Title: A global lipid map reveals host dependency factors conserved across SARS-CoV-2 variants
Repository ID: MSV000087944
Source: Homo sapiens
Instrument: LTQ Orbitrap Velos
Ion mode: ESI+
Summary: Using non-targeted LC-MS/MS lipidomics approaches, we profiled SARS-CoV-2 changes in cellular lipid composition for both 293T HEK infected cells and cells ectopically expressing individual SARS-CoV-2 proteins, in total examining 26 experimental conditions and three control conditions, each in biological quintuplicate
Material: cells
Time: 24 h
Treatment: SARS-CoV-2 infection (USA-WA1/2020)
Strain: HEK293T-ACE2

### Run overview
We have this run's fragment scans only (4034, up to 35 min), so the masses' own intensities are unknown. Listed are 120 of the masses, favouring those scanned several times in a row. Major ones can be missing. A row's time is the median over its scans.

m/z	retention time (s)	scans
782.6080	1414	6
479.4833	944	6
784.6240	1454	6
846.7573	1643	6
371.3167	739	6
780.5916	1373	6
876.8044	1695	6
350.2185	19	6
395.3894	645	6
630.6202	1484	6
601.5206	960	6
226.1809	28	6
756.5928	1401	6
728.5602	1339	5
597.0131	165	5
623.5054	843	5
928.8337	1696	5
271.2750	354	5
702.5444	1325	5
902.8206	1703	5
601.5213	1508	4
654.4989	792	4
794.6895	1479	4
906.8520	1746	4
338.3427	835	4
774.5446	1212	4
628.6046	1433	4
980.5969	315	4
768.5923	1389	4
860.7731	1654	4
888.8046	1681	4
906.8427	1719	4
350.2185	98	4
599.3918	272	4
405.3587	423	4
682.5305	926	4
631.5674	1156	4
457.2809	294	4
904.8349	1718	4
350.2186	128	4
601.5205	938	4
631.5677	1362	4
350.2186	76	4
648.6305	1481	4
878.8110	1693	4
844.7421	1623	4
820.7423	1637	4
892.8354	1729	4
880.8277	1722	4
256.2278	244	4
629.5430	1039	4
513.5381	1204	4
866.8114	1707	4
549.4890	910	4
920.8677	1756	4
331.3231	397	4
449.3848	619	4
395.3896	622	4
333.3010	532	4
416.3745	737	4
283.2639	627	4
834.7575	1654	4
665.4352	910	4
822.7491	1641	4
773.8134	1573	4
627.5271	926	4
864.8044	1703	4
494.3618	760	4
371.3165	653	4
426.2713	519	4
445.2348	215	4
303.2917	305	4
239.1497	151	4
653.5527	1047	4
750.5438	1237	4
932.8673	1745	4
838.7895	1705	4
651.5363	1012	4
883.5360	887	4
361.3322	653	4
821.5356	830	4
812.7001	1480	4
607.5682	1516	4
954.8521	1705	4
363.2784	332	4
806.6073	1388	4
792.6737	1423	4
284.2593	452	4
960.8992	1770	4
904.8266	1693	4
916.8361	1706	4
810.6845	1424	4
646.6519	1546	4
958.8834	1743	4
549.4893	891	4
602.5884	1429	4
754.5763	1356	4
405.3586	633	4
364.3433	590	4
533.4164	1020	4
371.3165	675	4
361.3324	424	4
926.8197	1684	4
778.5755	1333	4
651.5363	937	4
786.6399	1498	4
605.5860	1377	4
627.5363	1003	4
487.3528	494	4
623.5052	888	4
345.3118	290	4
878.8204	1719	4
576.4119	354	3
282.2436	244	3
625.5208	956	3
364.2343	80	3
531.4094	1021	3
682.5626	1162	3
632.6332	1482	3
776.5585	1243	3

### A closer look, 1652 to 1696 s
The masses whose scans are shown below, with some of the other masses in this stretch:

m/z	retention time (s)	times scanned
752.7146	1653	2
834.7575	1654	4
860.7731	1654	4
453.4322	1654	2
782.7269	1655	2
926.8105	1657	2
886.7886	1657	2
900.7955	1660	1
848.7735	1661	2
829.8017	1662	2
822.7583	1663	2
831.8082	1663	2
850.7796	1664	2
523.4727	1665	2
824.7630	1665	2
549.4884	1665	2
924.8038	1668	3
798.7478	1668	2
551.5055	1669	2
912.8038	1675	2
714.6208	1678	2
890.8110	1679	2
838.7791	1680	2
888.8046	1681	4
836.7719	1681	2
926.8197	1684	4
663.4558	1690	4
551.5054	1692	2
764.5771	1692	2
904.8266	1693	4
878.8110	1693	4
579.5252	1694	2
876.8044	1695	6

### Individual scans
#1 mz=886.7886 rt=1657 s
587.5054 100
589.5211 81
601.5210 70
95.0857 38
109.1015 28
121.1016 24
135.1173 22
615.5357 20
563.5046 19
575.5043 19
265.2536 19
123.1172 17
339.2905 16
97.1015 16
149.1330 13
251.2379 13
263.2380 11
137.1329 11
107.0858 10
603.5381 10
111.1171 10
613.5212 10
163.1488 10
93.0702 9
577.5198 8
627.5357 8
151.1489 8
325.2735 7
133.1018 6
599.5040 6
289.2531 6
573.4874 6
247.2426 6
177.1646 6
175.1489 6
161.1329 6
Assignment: Level 3: TG 53:4 | C56H100O6 | [M+NH4]+.
Peaks:
- 627.5357: C41H71O4+
- 615.5357: C40H71O4+
- 613.5212: C40H69O4+
- 603.5381: C39H71O4+
- 601.5210: C39H69O4+
- 599.5040: C39H67O4+
- 589.5211: C38H69O4+
- 587.5054: C38H67O4+
- 577.5198: C37H69O4+
- 575.5043: C37H67O4+
- 563.5046: C36H67O4+
- 339.2905: C21H39O3+
- 289.2531: C20H33O+
- 265.2536: C18H33O+
- 263.2380: C18H31O+
- 251.2379: C17H31O+
- 247.2426: C18H31+
- 177.1646: C13H21+
- 175.1489: C13H19+
- 163.1488: C12H19+
- 161.1329: C12H17+
- 151.1489: C11H19+
- 149.1330: C11H17+
- 137.1329: C10H17+
- 135.1173: C10H15+
- 133.1018: C10H13+
- 123.1172: C9H15+
- 121.1016: C9H13+
- 111.1171: C8H15+
- 109.1015: C8H13+
- 107.0858: C8H11+
- 97.1015: C7H13+
- 95.0857: C7H11+
- 93.0702: C7H9+

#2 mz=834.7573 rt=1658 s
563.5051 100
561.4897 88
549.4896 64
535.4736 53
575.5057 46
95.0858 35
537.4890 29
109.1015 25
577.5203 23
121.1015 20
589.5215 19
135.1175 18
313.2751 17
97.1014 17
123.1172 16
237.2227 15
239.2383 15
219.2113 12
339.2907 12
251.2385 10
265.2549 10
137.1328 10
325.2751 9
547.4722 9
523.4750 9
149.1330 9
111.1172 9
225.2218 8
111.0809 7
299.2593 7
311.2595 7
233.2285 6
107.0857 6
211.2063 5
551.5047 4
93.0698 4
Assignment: triacylglycerol; TG 49:2; C52H96O6; [M+NH4]+. Only the total of carbons and double bonds is known.
Peaks:
- 589.5215: C38H69O4+
- 577.5203: C37H69O4+
- 575.5057: C37H67O4+
- 563.5051: C36H67O4+
- 561.4897: C36H65O4+
- 551.5047: C35H67O4+
- 549.4896: C35H65O4+
- 547.4722: C35H63O4+
- 537.4890: C34H65O4+
- 535.4736: C34H63O4+
- 523.4750: C33H63O4+
- 339.2907: C21H39O3+
- 325.2751: C20H37O3+
- 313.2751: C19H37O3+
- 311.2595: C19H35O3+
- 299.2593: C18H35O3+
- 251.2385: C17H31O+
- 239.2383: C16H31O+
- 237.2227: C16H29O+
- 225.2218: C15H29O+
- 219.2113: C16H27+
- 211.2063: C14H27O+
- 149.1330: C11H17+
- 137.1328: C10H17+
- 135.1175: C10H15+
- 123.1172: C9H15+
- 121.1015: C9H13+
- 111.1172: C8H15+
- 111.0809: C7H11O+
- 109.1015: C8H13+
- 107.0857: C8H11+
- 97.1014: C7H13+
- 95.0858: C7H11+
- 93.0698: C7H9+

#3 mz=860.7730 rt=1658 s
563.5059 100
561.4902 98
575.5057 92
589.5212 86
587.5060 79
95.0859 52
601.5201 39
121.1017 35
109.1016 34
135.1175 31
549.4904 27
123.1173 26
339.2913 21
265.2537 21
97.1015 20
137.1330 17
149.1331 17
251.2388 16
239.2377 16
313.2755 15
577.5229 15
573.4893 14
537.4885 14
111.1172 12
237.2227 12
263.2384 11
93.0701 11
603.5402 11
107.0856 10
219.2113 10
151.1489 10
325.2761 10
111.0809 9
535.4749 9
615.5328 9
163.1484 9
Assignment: triacylglycerol; TG 51:3; C54H98O6; [M+NH4]+.
Peaks:
- 601.5201: C39H69O4+
- 589.5212: C38H69O4+
- 587.5060: C38H67O4+
- 577.5229: C37H69O4+
- 575.5057: C37H67O4+
- 573.4893: C37H65O4+
- 563.5059: C36H67O4+
- 561.4902: C36H65O4+
- 549.4904: C35H65O4+
- 537.4885: C34H65O4+
- 535.4749: C34H63O4+
- 339.2913: C21H39O3+
- 325.2761: C20H37O3+
- 313.2755: C19H37O3+
- 265.2537: C18H33O+
- 263.2384: C18H31O+
- 251.2388: C17H31O+
- 239.2377: C16H31O+
- 237.2227: C16H29O+
- 219.2113: C16H27+
- 163.1484: C12H19+
- 151.1489: C11H19+
- 149.1331: C11H17+
- 137.1330: C10H17+
- 135.1175: C10H15+
- 123.1173: C9H15+
- 121.1017: C9H13+
- 111.1172: C8H15+
- 111.0809: C7H11O+
- 109.1016: C8H13+
- 107.0856: C8H11+
- 97.1015: C7H13+
- 95.0859: C7H11+
- 93.0701: C7H9+

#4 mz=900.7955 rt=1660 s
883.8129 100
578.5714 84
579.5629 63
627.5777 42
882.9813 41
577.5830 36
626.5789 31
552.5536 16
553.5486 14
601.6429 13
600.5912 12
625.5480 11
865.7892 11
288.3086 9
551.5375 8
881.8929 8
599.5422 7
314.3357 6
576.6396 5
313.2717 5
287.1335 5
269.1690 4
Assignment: Ion formula C57H104NO6+; adduct and structure open. The selected precursor is its M+2 isotope peak.

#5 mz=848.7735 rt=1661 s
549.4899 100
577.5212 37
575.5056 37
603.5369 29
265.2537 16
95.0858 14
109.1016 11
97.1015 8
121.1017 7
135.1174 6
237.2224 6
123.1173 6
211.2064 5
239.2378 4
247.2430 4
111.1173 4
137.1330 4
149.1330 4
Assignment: Level 3: TG 50:2 | C53H98O6 | [M+NH4]+.
Peaks:
- 603.5369: C39H71O4+
- 577.5212: C37H69O4+
- 575.5056: C37H67O4+
- 549.4899: C35H65O4+
- 265.2537: C18H33O+
- 247.2430: C18H31+
- 239.2378: C16H31O+
- 237.2224: C16H29O+
- 211.2064: C14H27O+
- 135.1174: C10H15+
- 123.1173: C9H15+
- 121.1017: C9H13+
- 111.1173: C8H15+
- 109.1016: C8H13+
- 97.1015: C7H13+
- 95.0858: C7H11+

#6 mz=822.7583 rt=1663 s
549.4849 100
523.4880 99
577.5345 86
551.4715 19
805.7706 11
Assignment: Ion formula C51H100NO6+; adduct and structure open.

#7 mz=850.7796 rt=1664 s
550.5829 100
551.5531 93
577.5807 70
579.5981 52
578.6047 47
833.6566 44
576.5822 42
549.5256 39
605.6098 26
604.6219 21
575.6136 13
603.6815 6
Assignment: Tentative composition C53H102NO6+. The selected precursor is its M+2 isotope peak.

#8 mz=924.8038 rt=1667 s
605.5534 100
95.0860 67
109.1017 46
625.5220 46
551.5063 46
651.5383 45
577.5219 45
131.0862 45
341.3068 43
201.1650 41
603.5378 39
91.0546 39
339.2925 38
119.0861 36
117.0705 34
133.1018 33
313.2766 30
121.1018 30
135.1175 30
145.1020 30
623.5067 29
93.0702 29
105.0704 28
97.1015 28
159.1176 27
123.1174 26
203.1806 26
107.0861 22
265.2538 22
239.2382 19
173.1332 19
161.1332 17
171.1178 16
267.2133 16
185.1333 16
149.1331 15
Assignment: Ion formula C59H106NO6+; adduct and structure open.
Peaks:
- 651.5383: C43H71O4+
- 625.5220: C41H69O4+
- 623.5067: C41H67O4+
- 605.5534: C39H73O4+
- 603.5378: C39H71O4+
- 577.5219: C37H69O4+
- 551.5063: C35H67O4+
- 341.3068: C21H41O3+
- 339.2925: C24H37N+•
- 313.2766: C22H35N+•
- 265.2538: C18H33O+
- 239.2382: C16H31O+
- 203.1806: C15H23+
- 201.1650: C15H21+
- 185.1333: C14H17+
- 173.1332: C13H17+
- 171.1178: C13H15+
- 161.1332: C12H17+
- 159.1176: C12H15+
- 149.1331: C11H17+
- 145.1020: C11H13+
- 135.1175: C10H15+
- 133.1018: C10H13+
- 131.0862: C10H11+
- 123.1174: C9H15+
- 121.1018: C9H13+
- 119.0861: C9H11+
- 117.0705: C9H9+
- 109.1017: C8H13+
- 107.0861: C8H11+
- 105.0704: C8H9+
- 97.1015: C7H13+
- 95.0860: C7H11+
- 93.0702: C7H9+
- 91.0546: C7H7+

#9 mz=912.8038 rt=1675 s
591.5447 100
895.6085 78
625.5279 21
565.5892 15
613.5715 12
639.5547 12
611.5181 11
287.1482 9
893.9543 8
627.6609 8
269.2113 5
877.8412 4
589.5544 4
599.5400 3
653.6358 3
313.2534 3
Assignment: Tentative composition C58H106NO6+.

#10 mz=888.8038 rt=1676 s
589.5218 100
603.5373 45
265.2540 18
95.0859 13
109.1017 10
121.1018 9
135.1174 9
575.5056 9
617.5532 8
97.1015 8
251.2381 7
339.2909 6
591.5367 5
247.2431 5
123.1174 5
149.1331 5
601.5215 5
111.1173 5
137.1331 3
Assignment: triacylglycerol; TG 53:3; C56H102O6; [M+NH4]+. Only the total of carbons and double bonds is known.
Peaks:
- 617.5532: C40H73O4+
- 603.5373: C39H71O4+
- 601.5215: C39H69O4+
- 591.5367: C38H71O4+
- 589.5218: C38H69O4+
- 575.5056: C37H67O4+
- 339.2909: C21H39O3+
- 265.2540: C18H33O+
- 251.2381: C17H31O+
- 247.2431: C18H31+
- 149.1331: C11H17+
- 135.1174: C10H15+
- 123.1174: C9H15+
- 121.1018: C9H13+
- 111.1173: C8H15+
- 109.1017: C8H13+
- 97.1015: C7H13+
- 95.0859: C7H11+

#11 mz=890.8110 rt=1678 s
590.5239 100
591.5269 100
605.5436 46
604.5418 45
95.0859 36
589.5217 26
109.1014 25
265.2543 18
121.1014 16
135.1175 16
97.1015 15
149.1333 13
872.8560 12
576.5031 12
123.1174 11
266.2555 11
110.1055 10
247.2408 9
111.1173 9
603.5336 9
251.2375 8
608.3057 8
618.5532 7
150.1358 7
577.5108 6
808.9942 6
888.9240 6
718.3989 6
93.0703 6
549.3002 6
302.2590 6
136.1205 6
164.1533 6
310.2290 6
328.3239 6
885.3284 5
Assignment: Tentative composition C56H106NO6+. The selected precursor is its M+2 isotope peak.

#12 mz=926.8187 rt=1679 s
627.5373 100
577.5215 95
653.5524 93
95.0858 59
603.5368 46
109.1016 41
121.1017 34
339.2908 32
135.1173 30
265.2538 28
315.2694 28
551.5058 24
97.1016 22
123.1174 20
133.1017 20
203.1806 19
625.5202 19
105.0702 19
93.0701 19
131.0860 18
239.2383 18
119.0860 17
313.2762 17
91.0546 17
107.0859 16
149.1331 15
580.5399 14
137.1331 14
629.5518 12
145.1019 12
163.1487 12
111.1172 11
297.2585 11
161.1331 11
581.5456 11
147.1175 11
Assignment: Lipid: TG 56:5 (C59H104O6, [M+NH4]+).
Peaks:
- 653.5524: C43H73O4+
- 629.5518: C41H73O4+
- 627.5373: C41H71O4+
- 625.5202: C41H69O4+
- 603.5368: C39H71O4+
- 577.5215: C37H69O4+
- 551.5058: C35H67O4+
- 339.2908: C21H39O3+
- 315.2694: C22H35O+
- 313.2762: C19H37O3+
- 297.2585: C22H33+
- 265.2538: C18H33O+
- 239.2383: C16H31O+
- 203.1806: C15H23+
- 163.1487: C12H19+
- 161.1331: C12H17+
- 149.1331: C11H17+
- 147.1175: C11H15+
- 145.1019: C11H13+
- 137.1331: C10H17+
- 135.1173: C10H15+
- 133.1017: C10H13+
- 131.0860: C10H11+
- 123.1174: C9H15+
- 121.1017: C9H13+
- 119.0860: C9H11+
- 111.1172: C8H15+
- 109.1016: C8H13+
- 107.0859: C8H11+
- 105.0702: C8H9+
- 97.1016: C7H13+
- 95.0858: C7H11+
- 93.0701: C7H9+
- 91.0546: C7H7+

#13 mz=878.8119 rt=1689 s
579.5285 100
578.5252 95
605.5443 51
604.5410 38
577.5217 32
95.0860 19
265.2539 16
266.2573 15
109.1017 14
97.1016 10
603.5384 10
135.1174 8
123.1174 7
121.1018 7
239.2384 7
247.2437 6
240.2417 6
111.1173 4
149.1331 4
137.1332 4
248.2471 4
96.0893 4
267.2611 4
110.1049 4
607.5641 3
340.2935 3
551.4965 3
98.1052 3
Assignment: Tentative composition C55H106NO6+. The selected precursor is its M+2 isotope peak.

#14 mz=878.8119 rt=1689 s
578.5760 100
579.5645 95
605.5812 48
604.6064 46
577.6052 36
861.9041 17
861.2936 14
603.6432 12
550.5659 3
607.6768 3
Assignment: Ion formula C55H106NO6+; adduct and structure open. The selected precursor is its M+2 isotope peak.

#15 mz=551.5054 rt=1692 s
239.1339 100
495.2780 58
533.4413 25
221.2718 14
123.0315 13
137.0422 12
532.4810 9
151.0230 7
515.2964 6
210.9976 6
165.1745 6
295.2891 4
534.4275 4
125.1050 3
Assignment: Ion formula C35H67O4+; adduct and structure open. This scan alone may not settle the call. Some main peaks are unassigned, so the spectrum may be mixed.

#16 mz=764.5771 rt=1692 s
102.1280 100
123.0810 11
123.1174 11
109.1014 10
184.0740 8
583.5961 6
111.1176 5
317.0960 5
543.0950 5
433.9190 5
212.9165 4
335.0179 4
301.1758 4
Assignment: Fragments with one fitting formula: 123.1174 C9H15+, 123.0810 C8H11O+, 111.1176 C8H15+, 109.1014 C8H13+, 102.1280 C6H16N+. No formula scored well. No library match.

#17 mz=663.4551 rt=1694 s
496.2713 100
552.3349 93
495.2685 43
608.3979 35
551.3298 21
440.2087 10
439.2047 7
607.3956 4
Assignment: Likely Tris(2,4-di-tert-butylphenyl)phosphate, CC(C)(C)c1ccc(OP(=O)(Oc2ccc(C(C)(C)C)cc2C(C)(C)C)Oc2ccc(C(C)(C)C)cc2C(C)(C)C)c(C(C)(C)C)c1 (C42H63O4P, [M+H]+).

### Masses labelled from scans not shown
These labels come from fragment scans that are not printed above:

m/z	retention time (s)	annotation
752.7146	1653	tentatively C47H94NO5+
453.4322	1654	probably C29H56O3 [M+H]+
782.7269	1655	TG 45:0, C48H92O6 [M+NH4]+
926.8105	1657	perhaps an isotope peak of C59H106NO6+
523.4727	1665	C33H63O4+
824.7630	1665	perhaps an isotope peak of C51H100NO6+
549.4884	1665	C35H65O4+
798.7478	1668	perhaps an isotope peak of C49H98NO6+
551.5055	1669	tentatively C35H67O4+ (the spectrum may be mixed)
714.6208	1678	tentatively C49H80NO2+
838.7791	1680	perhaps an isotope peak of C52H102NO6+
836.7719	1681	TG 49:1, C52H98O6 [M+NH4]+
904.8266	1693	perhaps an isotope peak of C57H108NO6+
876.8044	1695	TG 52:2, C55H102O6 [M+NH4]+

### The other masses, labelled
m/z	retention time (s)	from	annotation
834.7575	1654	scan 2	TG 49:2, C52H96O6 [M+NH4]+
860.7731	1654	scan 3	TG 51:3, C54H98O6 [M+NH4]+
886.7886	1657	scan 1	TG 53:4, C56H100O6 [M+NH4]+
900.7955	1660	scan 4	perhaps an isotope peak of C57H104NO6+
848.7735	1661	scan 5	TG 50:2, C53H98O6 [M+NH4]+
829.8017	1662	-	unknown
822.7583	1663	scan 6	probably C51H100NO6+
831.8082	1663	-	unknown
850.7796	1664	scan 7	perhaps an isotope peak of C53H102NO6+
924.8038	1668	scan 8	C59H106NO6+
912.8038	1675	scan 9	tentatively C58H106NO6+
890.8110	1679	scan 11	perhaps an isotope peak of C56H106NO6+
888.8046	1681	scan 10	TG 53:3, C56H102O6 [M+NH4]+
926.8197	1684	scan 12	TG 56:5, C59H104O6 [M+NH4]+
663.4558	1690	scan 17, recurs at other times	likely Tris(2,4-di-tert-butylphenyl)phosphate, C42H63O4P [M+H]+, usually a lab contaminant (perhaps background, or a peak's tail)
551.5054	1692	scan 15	probably C35H67O4+ (the spectrum may be mixed)
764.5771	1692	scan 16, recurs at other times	unknown (perhaps background, or a peak's tail)
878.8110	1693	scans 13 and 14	perhaps an isotope peak of C55H106NO6+
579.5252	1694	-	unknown